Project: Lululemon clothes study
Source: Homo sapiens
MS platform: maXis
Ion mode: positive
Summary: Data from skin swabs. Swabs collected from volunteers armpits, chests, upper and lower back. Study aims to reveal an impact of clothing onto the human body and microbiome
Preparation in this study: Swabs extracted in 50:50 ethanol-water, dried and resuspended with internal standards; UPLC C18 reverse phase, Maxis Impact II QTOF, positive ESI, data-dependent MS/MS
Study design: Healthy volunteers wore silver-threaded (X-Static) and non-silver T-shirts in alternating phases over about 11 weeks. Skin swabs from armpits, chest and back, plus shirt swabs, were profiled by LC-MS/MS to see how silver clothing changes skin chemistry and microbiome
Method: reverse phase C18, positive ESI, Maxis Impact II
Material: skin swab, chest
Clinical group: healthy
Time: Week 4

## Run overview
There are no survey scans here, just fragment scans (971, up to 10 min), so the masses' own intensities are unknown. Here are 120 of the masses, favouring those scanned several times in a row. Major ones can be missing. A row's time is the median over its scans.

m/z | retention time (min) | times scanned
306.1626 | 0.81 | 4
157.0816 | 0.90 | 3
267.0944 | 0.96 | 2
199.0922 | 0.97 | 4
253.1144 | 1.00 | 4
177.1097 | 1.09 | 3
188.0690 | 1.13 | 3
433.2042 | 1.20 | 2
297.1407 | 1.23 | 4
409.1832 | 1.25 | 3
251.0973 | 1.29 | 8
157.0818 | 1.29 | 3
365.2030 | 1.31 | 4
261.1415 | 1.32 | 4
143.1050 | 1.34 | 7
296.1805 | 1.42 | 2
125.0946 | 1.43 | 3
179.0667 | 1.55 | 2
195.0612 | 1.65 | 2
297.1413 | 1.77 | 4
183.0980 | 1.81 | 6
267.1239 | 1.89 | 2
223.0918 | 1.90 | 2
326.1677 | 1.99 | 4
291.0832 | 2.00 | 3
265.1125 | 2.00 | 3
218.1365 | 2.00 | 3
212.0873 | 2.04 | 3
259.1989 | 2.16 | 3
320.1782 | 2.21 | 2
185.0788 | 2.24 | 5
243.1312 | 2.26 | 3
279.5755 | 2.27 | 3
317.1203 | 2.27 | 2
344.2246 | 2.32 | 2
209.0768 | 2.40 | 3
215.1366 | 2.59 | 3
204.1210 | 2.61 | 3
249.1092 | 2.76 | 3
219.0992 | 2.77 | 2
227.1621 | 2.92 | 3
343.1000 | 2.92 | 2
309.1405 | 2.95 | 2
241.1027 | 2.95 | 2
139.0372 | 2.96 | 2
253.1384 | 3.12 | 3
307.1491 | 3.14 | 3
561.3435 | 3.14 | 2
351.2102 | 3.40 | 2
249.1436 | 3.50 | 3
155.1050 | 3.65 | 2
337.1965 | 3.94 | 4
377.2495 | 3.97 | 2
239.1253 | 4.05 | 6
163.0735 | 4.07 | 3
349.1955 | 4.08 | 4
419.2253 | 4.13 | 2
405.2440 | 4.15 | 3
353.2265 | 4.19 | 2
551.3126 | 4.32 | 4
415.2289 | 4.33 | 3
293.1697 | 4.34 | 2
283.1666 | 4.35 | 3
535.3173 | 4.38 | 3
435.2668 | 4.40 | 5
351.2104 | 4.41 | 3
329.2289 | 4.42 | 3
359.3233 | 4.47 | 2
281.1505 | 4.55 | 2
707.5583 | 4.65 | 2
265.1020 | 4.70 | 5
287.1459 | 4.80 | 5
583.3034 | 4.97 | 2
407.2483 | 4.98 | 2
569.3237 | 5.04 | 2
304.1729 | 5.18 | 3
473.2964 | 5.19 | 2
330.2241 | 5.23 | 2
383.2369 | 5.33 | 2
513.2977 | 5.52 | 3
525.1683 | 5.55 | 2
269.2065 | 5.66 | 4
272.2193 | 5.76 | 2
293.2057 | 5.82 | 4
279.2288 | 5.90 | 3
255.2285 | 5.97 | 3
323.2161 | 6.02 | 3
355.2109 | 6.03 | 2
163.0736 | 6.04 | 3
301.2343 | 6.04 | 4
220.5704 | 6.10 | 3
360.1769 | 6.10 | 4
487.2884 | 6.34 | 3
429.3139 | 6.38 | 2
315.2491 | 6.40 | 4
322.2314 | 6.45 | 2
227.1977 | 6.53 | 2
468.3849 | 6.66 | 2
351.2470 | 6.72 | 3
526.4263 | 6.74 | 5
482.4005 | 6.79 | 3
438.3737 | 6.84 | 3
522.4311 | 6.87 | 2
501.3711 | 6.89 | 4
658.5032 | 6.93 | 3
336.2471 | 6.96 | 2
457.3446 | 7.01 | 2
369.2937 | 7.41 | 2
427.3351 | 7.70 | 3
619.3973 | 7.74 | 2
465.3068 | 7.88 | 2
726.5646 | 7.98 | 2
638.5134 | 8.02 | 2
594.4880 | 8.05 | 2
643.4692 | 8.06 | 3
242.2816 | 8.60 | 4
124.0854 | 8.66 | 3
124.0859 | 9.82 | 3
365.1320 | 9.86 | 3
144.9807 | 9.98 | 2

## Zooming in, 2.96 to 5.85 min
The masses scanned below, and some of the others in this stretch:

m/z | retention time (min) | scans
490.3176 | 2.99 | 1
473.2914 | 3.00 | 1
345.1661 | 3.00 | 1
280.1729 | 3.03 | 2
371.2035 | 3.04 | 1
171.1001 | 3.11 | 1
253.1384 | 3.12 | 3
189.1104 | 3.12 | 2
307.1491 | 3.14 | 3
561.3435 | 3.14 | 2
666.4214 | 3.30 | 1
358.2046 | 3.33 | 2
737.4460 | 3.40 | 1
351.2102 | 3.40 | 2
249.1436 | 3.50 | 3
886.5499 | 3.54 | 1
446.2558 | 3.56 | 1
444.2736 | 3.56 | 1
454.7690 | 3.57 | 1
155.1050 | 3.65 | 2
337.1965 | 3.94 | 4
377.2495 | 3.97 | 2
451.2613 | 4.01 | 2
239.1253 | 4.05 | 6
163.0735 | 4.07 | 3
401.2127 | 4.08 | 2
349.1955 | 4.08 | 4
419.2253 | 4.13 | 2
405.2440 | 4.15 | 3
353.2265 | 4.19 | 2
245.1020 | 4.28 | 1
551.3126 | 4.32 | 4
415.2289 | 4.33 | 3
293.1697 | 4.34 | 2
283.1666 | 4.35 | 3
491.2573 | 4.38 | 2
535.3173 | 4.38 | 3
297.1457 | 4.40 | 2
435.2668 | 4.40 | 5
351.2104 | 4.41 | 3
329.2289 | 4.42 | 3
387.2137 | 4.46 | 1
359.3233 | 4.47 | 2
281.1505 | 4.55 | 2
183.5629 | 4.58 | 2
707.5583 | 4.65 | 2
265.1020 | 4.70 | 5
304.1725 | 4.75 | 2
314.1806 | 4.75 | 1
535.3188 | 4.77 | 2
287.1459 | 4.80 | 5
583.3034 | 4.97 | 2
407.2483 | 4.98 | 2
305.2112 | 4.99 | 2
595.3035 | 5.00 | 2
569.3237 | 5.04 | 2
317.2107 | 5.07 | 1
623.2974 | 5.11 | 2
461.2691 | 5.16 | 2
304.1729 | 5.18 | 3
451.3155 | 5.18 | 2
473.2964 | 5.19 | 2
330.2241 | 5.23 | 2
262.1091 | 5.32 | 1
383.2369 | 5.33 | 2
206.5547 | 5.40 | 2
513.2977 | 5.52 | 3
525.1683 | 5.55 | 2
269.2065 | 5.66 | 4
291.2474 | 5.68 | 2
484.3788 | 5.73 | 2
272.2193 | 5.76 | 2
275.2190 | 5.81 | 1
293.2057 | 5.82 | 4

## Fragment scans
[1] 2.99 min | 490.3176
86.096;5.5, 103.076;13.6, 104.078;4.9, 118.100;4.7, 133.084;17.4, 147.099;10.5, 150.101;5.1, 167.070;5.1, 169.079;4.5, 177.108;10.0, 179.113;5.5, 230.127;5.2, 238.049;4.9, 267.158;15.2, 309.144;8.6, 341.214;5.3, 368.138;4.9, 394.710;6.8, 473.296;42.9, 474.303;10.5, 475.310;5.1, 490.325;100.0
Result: Tentatively COCCOCCOCCOCCOCCOCCOCCOCCOCCOCCO (C21H44O11, [M+NH4]+). This scan alone may not settle the call.
Possible structures for C21H44O11 [M+NH4]+ (probability): 58% COCCOCCOCCOCCOCCOCCOCCOCCOCCOCCO; 42% other
Peak formulas, by exact mass: m/z 103.076 C5H11O2+; m/z 133.084 C6H13O3+; m/z 167.070 C9H11O3+; m/z 267.158 C15H23O4+; m/z 341.214 C15H33O8+ loss of C6H15NO3; m/z 473.296 C21H45O11+ loss of NH3; m/z 490.325 precursor

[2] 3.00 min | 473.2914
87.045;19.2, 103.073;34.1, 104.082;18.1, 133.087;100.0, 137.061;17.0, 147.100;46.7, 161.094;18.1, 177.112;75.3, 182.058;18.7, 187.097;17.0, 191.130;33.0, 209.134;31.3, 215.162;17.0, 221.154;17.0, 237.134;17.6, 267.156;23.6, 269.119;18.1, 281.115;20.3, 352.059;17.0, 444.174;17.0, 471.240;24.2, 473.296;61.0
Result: Appears at about the same time as scan 1, and the two masses fit one molecule, C21H44O11, as [M+NH4]+ there and [M+H]+ here. The ion is then C21H45O11+.
Possible structures for C21H44O11 [M+H]+ (probability): 44% COCCOCCOCCOCCOCCOCCOCCOCCOCCOCCO; 3% CC(CO)OCCOCCOCCOCCOCCOCCOCCOCCOCCO (in silico); 53% other
Peak formulas, by exact mass: m/z 87.045 C4H7O2+; m/z 133.087 C6H13O3+; m/z 137.061 C8H9O2+; m/z 147.100 C7H15O3+; m/z 177.112 C8H17O4+; m/z 187.097 C9H15O4+; m/z 191.130 C9H19O4+; m/z 209.134 C16H17+; m/z 215.162 C12H23O3+; m/z 221.154 C14H21O2+; m/z 237.134 C10H21O6+; m/z 473.296 precursor

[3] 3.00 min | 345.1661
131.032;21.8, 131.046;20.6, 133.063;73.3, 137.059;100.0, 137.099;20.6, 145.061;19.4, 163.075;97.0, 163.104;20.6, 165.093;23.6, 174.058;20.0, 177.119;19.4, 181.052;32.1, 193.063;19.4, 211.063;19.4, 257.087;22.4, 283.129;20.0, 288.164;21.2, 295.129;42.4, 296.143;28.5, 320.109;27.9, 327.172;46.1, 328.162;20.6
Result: Best ion formula, uncertain: C20H25O5+. Much of the strong signal is not assigned to this ion.

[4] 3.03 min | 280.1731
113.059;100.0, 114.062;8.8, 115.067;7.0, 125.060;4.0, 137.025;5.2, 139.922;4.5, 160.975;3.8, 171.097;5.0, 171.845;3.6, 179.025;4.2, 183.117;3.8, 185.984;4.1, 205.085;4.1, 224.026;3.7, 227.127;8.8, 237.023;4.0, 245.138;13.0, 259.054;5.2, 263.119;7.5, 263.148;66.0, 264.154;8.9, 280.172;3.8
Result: Likely formula C12H22O6 ([M+NH4]+, ion C12H26NO6+).
Possible structures for C12H22O6 [M+NH4]+ (probability): 15% C=C(C)C(=O)OCCOCCOCCOCCO; 8% CC=CC(=O)OCCOCCOCCOCCO; 5% O=C(OCCOCCOCCOCCO)C1CC1 (in silico); 3% CC(=O)CCCC(=O)OCCOCCOCCO (in silico); 69% other
Peak formulas, by exact mass: m/z 113.059 C6H9O2+; m/z 227.127 C12H19O4+ loss of 2 H2O + NH3; m/z 245.138 C12H21O5+ loss of H2O + NH3; m/z 263.148 C12H23O6+ loss of NH3

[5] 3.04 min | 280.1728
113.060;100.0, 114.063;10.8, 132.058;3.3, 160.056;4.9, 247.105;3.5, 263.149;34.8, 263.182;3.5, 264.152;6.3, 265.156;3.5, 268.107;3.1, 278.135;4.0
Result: Best ion formula, uncertain: C12H26NO6+. This scan alone may not settle the call.
Peak formulas, by exact mass: m/z 113.060 C6H9O2+; m/z 263.149 C12H23O6+ loss of NH3

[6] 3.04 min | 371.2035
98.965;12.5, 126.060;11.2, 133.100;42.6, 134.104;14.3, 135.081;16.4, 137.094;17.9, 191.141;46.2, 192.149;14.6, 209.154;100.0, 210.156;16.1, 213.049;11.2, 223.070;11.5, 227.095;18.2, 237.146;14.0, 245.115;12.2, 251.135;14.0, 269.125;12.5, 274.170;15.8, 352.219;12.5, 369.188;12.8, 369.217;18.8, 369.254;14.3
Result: Ion formula C19H31O7+; adduct and structure open. This scan alone may not settle the call.
Peak formulas, by exact mass: m/z 133.100 C10H13+; m/z 135.081 C9H11O+; m/z 137.094 C9H13O+; m/z 191.141 C13H19O+ loss of C6H12O6; m/z 209.154 C13H21O2+ loss of C6H10O5; m/z 237.146 C14H21O3+ loss of C5H10O4

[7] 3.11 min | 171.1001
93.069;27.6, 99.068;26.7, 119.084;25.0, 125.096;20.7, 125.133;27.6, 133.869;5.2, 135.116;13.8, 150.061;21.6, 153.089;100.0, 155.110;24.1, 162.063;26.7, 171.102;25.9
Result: Best ion formula, uncertain: C9H15O3+. This scan alone may not settle the call.

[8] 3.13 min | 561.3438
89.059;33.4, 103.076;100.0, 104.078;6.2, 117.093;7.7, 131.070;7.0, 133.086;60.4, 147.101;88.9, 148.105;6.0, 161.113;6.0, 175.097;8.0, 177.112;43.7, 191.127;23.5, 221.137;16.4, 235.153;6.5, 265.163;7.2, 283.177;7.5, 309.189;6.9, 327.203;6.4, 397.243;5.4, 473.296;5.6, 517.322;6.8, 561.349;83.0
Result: Likely formula C25H52O13 ([M+H]+, ion C25H53O13+). Likely class: Organooxygen compounds.
Peak formulas, by exact mass: m/z 89.059 C4H9O2+; m/z 103.076 C5H11O2+; m/z 117.093 C6H13O2+; m/z 131.070 C6H11O3+; m/z 133.086 C6H13O3+; m/z 147.101 C7H15O3+; m/z 175.097 C8H15O4+; m/z 177.112 C8H17O4+; m/z 191.127 C9H19O4+; m/z 221.137 C10H21O5+; m/z 235.153 C11H23O5+; m/z 265.163 C12H25O6+; m/z 283.177 C12H27O7+; m/z 309.189 C14H29O7+; m/z 327.203 C14H31O8+; m/z 397.243 C18H37O9+ loss of C7H16O4; m/z 473.296 C21H45O11+ loss of C4H8O2; m/z 517.322 C23H49O12+ loss of C2H4O; m/z 561.349 precursor

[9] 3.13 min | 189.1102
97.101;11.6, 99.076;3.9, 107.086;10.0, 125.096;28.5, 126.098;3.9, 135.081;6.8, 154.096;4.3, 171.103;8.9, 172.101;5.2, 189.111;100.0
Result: [M+H]+ of C9H16O4. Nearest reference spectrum Azelaic acid, O=C(O)CCCCCCCC(=O)O; the fit is partial, so an isomer is as likely. Class: Lipids and lipid-like molecules / Fatty Acyls.
Peak formulas, by exact mass: m/z 97.101 C7H13+ loss of C2H4O4; m/z 107.086 C8H11+; m/z 125.096 C8H13O+ loss of CH2O2 + H2O; m/z 135.081 C9H11O+ loss of 3 H2O; m/z 171.103 C9H15O3+ loss of H2O; m/z 189.111 precursor

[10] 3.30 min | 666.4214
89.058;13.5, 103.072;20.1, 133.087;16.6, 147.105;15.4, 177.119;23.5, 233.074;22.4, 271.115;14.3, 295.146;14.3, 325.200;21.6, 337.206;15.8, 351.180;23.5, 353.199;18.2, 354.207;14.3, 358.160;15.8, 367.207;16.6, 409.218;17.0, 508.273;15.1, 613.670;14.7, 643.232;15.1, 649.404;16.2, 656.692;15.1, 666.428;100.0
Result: Best ion formula, uncertain: C29H64NO15+. This scan alone may not settle the call.

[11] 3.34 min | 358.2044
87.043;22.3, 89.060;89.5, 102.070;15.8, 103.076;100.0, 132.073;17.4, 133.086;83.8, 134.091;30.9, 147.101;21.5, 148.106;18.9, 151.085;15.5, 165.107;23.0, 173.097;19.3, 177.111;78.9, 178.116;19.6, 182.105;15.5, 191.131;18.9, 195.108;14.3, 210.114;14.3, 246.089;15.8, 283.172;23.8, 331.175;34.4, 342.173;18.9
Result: Mass differences fit C2H5NO2 to 283.172. Small ions: 148.106 C5H14N3O2+, 89.060 C4H9O2+, 87.043 C4H7O2+. Commonly read as 89.060 (polyethylene glycol unit), though other structures fit.

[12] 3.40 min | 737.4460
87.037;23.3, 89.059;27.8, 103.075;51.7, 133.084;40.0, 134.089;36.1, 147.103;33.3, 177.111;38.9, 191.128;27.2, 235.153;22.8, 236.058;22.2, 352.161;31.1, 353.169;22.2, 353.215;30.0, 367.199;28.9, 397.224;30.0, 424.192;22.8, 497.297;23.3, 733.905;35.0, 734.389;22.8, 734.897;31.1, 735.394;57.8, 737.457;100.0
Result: Best ion formula, uncertain: C33H69O17+. This scan alone may not settle the call.

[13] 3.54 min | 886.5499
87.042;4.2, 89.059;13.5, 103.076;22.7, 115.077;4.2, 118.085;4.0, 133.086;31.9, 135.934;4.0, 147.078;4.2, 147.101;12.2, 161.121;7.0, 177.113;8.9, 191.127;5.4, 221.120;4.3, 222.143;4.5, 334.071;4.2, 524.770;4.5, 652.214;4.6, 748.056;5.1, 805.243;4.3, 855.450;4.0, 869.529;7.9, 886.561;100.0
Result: Mass differences fit NH3 to 869.529. Small ions: 118.085 C5H12NO2+, 89.059 C4H9O2+, 87.042 C4H7O2+. Commonly read as 89.059 (polyethylene glycol unit), though other structures fit.

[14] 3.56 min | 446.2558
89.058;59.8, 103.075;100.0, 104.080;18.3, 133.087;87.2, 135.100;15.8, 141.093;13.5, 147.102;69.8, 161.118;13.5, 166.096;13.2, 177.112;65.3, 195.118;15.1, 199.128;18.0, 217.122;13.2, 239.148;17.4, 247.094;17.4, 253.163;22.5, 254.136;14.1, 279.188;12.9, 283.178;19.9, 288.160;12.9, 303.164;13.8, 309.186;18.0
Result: Small ions: 135.100 C6H15O3+, 89.058 C4H9O2+. Commonly read as 89.058 (polyethylene glycol unit), though other structures fit.

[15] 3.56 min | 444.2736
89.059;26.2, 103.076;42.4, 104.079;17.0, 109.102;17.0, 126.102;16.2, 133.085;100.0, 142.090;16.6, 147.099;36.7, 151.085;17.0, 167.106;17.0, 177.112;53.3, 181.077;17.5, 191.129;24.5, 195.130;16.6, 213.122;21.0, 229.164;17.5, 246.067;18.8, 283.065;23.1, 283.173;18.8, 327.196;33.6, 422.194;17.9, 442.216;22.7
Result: Small ions: 109.102 C8H13+, 89.059 C4H9O2+. Commonly read as 89.059 (polyethylene glycol unit), though other structures fit.

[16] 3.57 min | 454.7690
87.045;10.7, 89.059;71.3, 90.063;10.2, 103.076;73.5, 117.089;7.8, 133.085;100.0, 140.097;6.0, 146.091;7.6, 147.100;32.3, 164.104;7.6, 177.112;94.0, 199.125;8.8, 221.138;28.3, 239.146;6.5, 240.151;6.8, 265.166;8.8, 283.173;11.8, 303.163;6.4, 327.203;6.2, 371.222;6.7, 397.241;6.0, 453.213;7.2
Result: Small ions: 89.059 C4H9O2+, 87.045 C4H7O2+. Commonly read as 89.059 (polyethylene glycol unit), though other structures fit.

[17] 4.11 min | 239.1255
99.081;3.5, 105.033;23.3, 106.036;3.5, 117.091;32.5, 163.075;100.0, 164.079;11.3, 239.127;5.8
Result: Likely formula C13H18O4 ([M+H]+, ion C13H19O4+). Likely class: Benzene and substituted derivatives.
Peak formulas, by exact mass: m/z 105.033 C7H5O+ loss of C6H14O3; m/z 117.091 C6H13O2+ loss of C7H6O2; m/z 163.075 C10H11O2+ loss of C3H8O2; m/z 239.127 precursor

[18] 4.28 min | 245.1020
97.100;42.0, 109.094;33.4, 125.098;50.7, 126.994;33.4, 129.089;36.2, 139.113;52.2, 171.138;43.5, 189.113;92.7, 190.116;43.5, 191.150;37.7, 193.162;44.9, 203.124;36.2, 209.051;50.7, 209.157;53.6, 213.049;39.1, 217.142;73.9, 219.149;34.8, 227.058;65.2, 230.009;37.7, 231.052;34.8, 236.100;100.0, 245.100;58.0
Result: Small ions: 125.098 C8H13O+, 97.100 C7H13+.

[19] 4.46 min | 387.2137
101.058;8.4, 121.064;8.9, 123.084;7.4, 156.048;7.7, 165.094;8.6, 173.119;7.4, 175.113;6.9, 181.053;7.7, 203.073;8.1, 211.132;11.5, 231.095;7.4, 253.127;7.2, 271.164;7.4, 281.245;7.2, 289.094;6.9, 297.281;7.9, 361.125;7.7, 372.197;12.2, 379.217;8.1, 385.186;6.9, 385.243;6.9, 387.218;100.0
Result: Best ion formula, uncertain: C21H32NaO5+. Another ion of the same compound would help confirm this.

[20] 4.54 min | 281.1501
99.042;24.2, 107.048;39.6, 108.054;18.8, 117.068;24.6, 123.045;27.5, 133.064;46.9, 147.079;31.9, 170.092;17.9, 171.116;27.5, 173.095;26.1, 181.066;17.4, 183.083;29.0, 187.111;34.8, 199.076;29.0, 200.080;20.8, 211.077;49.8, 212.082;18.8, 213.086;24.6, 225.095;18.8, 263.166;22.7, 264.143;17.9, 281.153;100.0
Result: Best ion formula, uncertain: C19H21O2+. This scan alone may not settle the call.

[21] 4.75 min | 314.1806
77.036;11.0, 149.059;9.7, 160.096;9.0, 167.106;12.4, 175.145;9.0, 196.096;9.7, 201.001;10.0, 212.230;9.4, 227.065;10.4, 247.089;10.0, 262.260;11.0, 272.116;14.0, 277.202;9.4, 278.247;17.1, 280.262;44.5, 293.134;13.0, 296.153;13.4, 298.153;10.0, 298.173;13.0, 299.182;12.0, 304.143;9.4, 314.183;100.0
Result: Best ion formula, uncertain: C12H28NO8+. The call may need more than this one scan.

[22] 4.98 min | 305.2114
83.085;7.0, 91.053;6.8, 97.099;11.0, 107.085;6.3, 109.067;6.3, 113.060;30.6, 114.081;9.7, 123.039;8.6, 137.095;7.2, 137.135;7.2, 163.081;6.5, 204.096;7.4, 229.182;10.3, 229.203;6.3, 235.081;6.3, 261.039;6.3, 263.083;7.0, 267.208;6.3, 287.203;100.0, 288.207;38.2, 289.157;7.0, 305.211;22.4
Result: Ion formula C19H29O3+; adduct and structure open.
Peak formulas, by exact mass: m/z 83.085 C6H11+; m/z 91.053 C7H7+; m/z 107.085 C8H11+ loss of C11H18O3; m/z 109.067 C7H9O+ loss of C12H20O2; m/z 113.060 C6H9O2+ loss of C13H20O; m/z 137.095 C9H13O+ loss of C10H16O2; m/z 229.182 C13H25O3+ loss of C6H4; m/z 287.203 C19H27O2+ loss of H2O; m/z 305.211 precursor

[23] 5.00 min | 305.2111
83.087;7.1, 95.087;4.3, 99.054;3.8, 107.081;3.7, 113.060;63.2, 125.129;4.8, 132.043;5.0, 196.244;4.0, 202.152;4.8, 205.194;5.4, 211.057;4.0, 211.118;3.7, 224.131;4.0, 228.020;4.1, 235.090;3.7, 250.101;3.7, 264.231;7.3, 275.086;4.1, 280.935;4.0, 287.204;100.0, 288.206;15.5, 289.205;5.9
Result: Best ion formula, uncertain: C19H29O3+.
Peak formulas, by exact mass: m/z 83.087 C6H11+; m/z 95.087 C7H11+; m/z 113.060 C6H9O2+ loss of C13H20O; m/z 205.194 C15H25+ loss of C4H4O3; m/z 287.204 C19H27O2+ loss of H2O

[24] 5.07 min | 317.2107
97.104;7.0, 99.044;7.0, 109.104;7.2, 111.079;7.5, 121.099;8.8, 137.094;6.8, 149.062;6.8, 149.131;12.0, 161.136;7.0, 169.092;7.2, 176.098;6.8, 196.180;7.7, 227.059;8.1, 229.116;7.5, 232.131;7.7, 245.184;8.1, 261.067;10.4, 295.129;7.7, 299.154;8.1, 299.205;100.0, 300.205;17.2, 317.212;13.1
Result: Best ion formula, uncertain: C20H29O3+. Much of the strong signal is not assigned to this ion.

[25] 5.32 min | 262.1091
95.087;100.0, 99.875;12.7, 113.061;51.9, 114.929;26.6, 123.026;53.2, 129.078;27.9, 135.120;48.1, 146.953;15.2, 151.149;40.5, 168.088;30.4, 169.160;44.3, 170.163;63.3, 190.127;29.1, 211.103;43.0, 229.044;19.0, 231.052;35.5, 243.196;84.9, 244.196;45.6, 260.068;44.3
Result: Small ions: 95.087 C7H11+.

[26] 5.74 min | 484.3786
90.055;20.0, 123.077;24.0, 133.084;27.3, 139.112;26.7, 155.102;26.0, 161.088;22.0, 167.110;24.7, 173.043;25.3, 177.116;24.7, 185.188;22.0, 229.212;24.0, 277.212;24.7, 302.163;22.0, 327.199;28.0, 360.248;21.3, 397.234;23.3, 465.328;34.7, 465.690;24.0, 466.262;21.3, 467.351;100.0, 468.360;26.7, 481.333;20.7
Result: Mass differences fit NH3 to 467.351. Small ions: 90.055 C3H8NO2+. Tentative formulas, best first: C26H50N3O5+ 0.12.

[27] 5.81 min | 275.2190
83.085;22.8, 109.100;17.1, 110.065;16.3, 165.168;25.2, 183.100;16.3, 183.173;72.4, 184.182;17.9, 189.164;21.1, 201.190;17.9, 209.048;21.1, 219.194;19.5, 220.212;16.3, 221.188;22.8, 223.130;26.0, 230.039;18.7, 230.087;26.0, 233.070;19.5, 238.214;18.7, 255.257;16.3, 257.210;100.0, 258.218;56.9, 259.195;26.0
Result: Tentatively the lipid MG 12:0 (C15H30O4, [M+H]+).
Peak formulas, by exact mass: m/z 83.085 C6H11+ loss of C9H20O4; m/z 109.100 C8H13+; m/z 183.173 C12H23O+ loss of C3H8O3; m/z 189.164 C14H21+; m/z 219.194 C12H27O3+ loss of C3H4O; m/z 221.188 C15H25O+ loss of 3 H2O; m/z 257.210 C15H29O3+ loss of H2O

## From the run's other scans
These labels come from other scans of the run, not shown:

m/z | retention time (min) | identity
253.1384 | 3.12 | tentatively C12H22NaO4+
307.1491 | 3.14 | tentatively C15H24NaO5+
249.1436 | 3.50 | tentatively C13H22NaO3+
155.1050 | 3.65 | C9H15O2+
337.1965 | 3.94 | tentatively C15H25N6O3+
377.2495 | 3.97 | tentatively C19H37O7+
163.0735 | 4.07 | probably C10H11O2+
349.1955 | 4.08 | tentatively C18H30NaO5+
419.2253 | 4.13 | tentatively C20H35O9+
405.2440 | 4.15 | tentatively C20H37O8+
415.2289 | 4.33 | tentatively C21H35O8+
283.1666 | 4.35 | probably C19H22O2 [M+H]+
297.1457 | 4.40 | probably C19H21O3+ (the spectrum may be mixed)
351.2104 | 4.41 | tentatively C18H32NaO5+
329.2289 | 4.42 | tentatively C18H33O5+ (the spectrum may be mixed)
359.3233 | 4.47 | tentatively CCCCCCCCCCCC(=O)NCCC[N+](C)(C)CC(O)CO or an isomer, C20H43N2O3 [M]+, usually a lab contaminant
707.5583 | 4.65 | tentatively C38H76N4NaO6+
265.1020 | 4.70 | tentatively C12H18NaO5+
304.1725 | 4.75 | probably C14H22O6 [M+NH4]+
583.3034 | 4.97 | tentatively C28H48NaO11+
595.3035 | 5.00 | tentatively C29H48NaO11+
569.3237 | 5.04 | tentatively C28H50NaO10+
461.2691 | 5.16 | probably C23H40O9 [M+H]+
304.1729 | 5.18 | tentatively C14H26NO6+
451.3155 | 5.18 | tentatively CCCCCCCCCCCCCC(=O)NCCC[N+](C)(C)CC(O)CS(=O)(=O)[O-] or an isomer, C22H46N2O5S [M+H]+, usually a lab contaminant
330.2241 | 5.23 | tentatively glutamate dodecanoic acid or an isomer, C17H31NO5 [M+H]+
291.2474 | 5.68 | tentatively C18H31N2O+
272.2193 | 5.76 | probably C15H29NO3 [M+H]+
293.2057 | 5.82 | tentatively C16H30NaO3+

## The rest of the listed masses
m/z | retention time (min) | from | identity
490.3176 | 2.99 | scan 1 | tentatively COCCOCCOCCOCCOCCOCCOCCOCCOCCOCCO, C21H44O11 [M+NH4]+, usually a lab contaminant
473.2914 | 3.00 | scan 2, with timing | probably [M+H]+ of the molecule that gives 490.3176 (tentatively COCCOCCOCCOCCOCCOCCOCCOCCOCCOCCO), usually a lab contaminant
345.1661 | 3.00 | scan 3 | tentatively C20H25O5+ (the spectrum may be mixed)
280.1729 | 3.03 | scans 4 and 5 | probably C12H22O6 [M+NH4]+
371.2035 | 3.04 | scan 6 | probably C19H31O7+
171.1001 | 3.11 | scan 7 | tentatively C9H15O3+
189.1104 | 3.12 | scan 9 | tentatively Azelaic acid or an isomer, C9H16O4 [M+H]+
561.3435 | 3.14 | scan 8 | probably C25H52O13 [M+H]+
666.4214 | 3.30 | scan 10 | tentatively C29H64NO15+
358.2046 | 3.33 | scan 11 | unknown
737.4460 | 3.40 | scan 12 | tentatively C33H69O17+
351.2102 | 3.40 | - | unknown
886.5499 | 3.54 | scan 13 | unknown
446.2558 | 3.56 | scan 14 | unknown
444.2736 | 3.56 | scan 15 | unknown
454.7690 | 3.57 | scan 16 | unknown
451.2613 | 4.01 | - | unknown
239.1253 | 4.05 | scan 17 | probably C13H18O4 [M+H]+
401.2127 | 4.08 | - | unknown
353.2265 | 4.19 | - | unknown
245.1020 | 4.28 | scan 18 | unknown
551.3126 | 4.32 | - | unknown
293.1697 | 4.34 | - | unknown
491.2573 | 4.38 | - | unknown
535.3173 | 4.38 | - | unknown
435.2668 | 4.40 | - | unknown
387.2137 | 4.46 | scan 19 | tentatively C21H32NaO5+
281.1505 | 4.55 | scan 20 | tentatively C19H21O2+
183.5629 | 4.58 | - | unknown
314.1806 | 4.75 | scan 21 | tentatively C12H28NO8+
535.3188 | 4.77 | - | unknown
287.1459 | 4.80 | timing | probably [M+H]+ of the molecule that gives 304.1725 (C14H22O6)
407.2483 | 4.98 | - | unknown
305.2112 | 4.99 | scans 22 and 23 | C19H29O3+
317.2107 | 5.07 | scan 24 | tentatively C20H29O3+ (the spectrum may be mixed)
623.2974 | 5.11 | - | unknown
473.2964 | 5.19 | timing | probably [M+Na]+ of the molecule that gives 451.3155 (C22H46N2O5S), usually a lab contaminant
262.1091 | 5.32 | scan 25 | unknown
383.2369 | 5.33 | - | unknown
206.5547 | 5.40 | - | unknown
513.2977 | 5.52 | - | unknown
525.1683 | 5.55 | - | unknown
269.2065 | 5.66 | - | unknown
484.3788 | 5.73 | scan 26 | unknown
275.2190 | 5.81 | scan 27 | tentatively MG 12:0, C15H30O4 [M+H]+

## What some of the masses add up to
- At 2.99 min, 2 masses probably come from one molecule, tentatively COCCOCCOCCOCCOCCOCCOCCOCCOCCOCCO (C21H44O11), usually a lab contaminant: 490.3176 [M+NH4]+ and 473.2914 [M+H]+.
- At 4.75 min, 2 masses probably come from one molecule, C14H22O6: 304.1725 [M+NH4]+ and 287.1459 [M+H]+.
- At 5.18 min, 2 masses probably come from one molecule, tentatively CCCCCCCCCCCCCC(=O)NCCC[N+](C)(C)CC(O)CS(=O)(=O)[O-] or an isomer (C22H46N2O5S), usually a lab contaminant: 451.3155 [M+H]+ and 473.2964 [M+Na]+.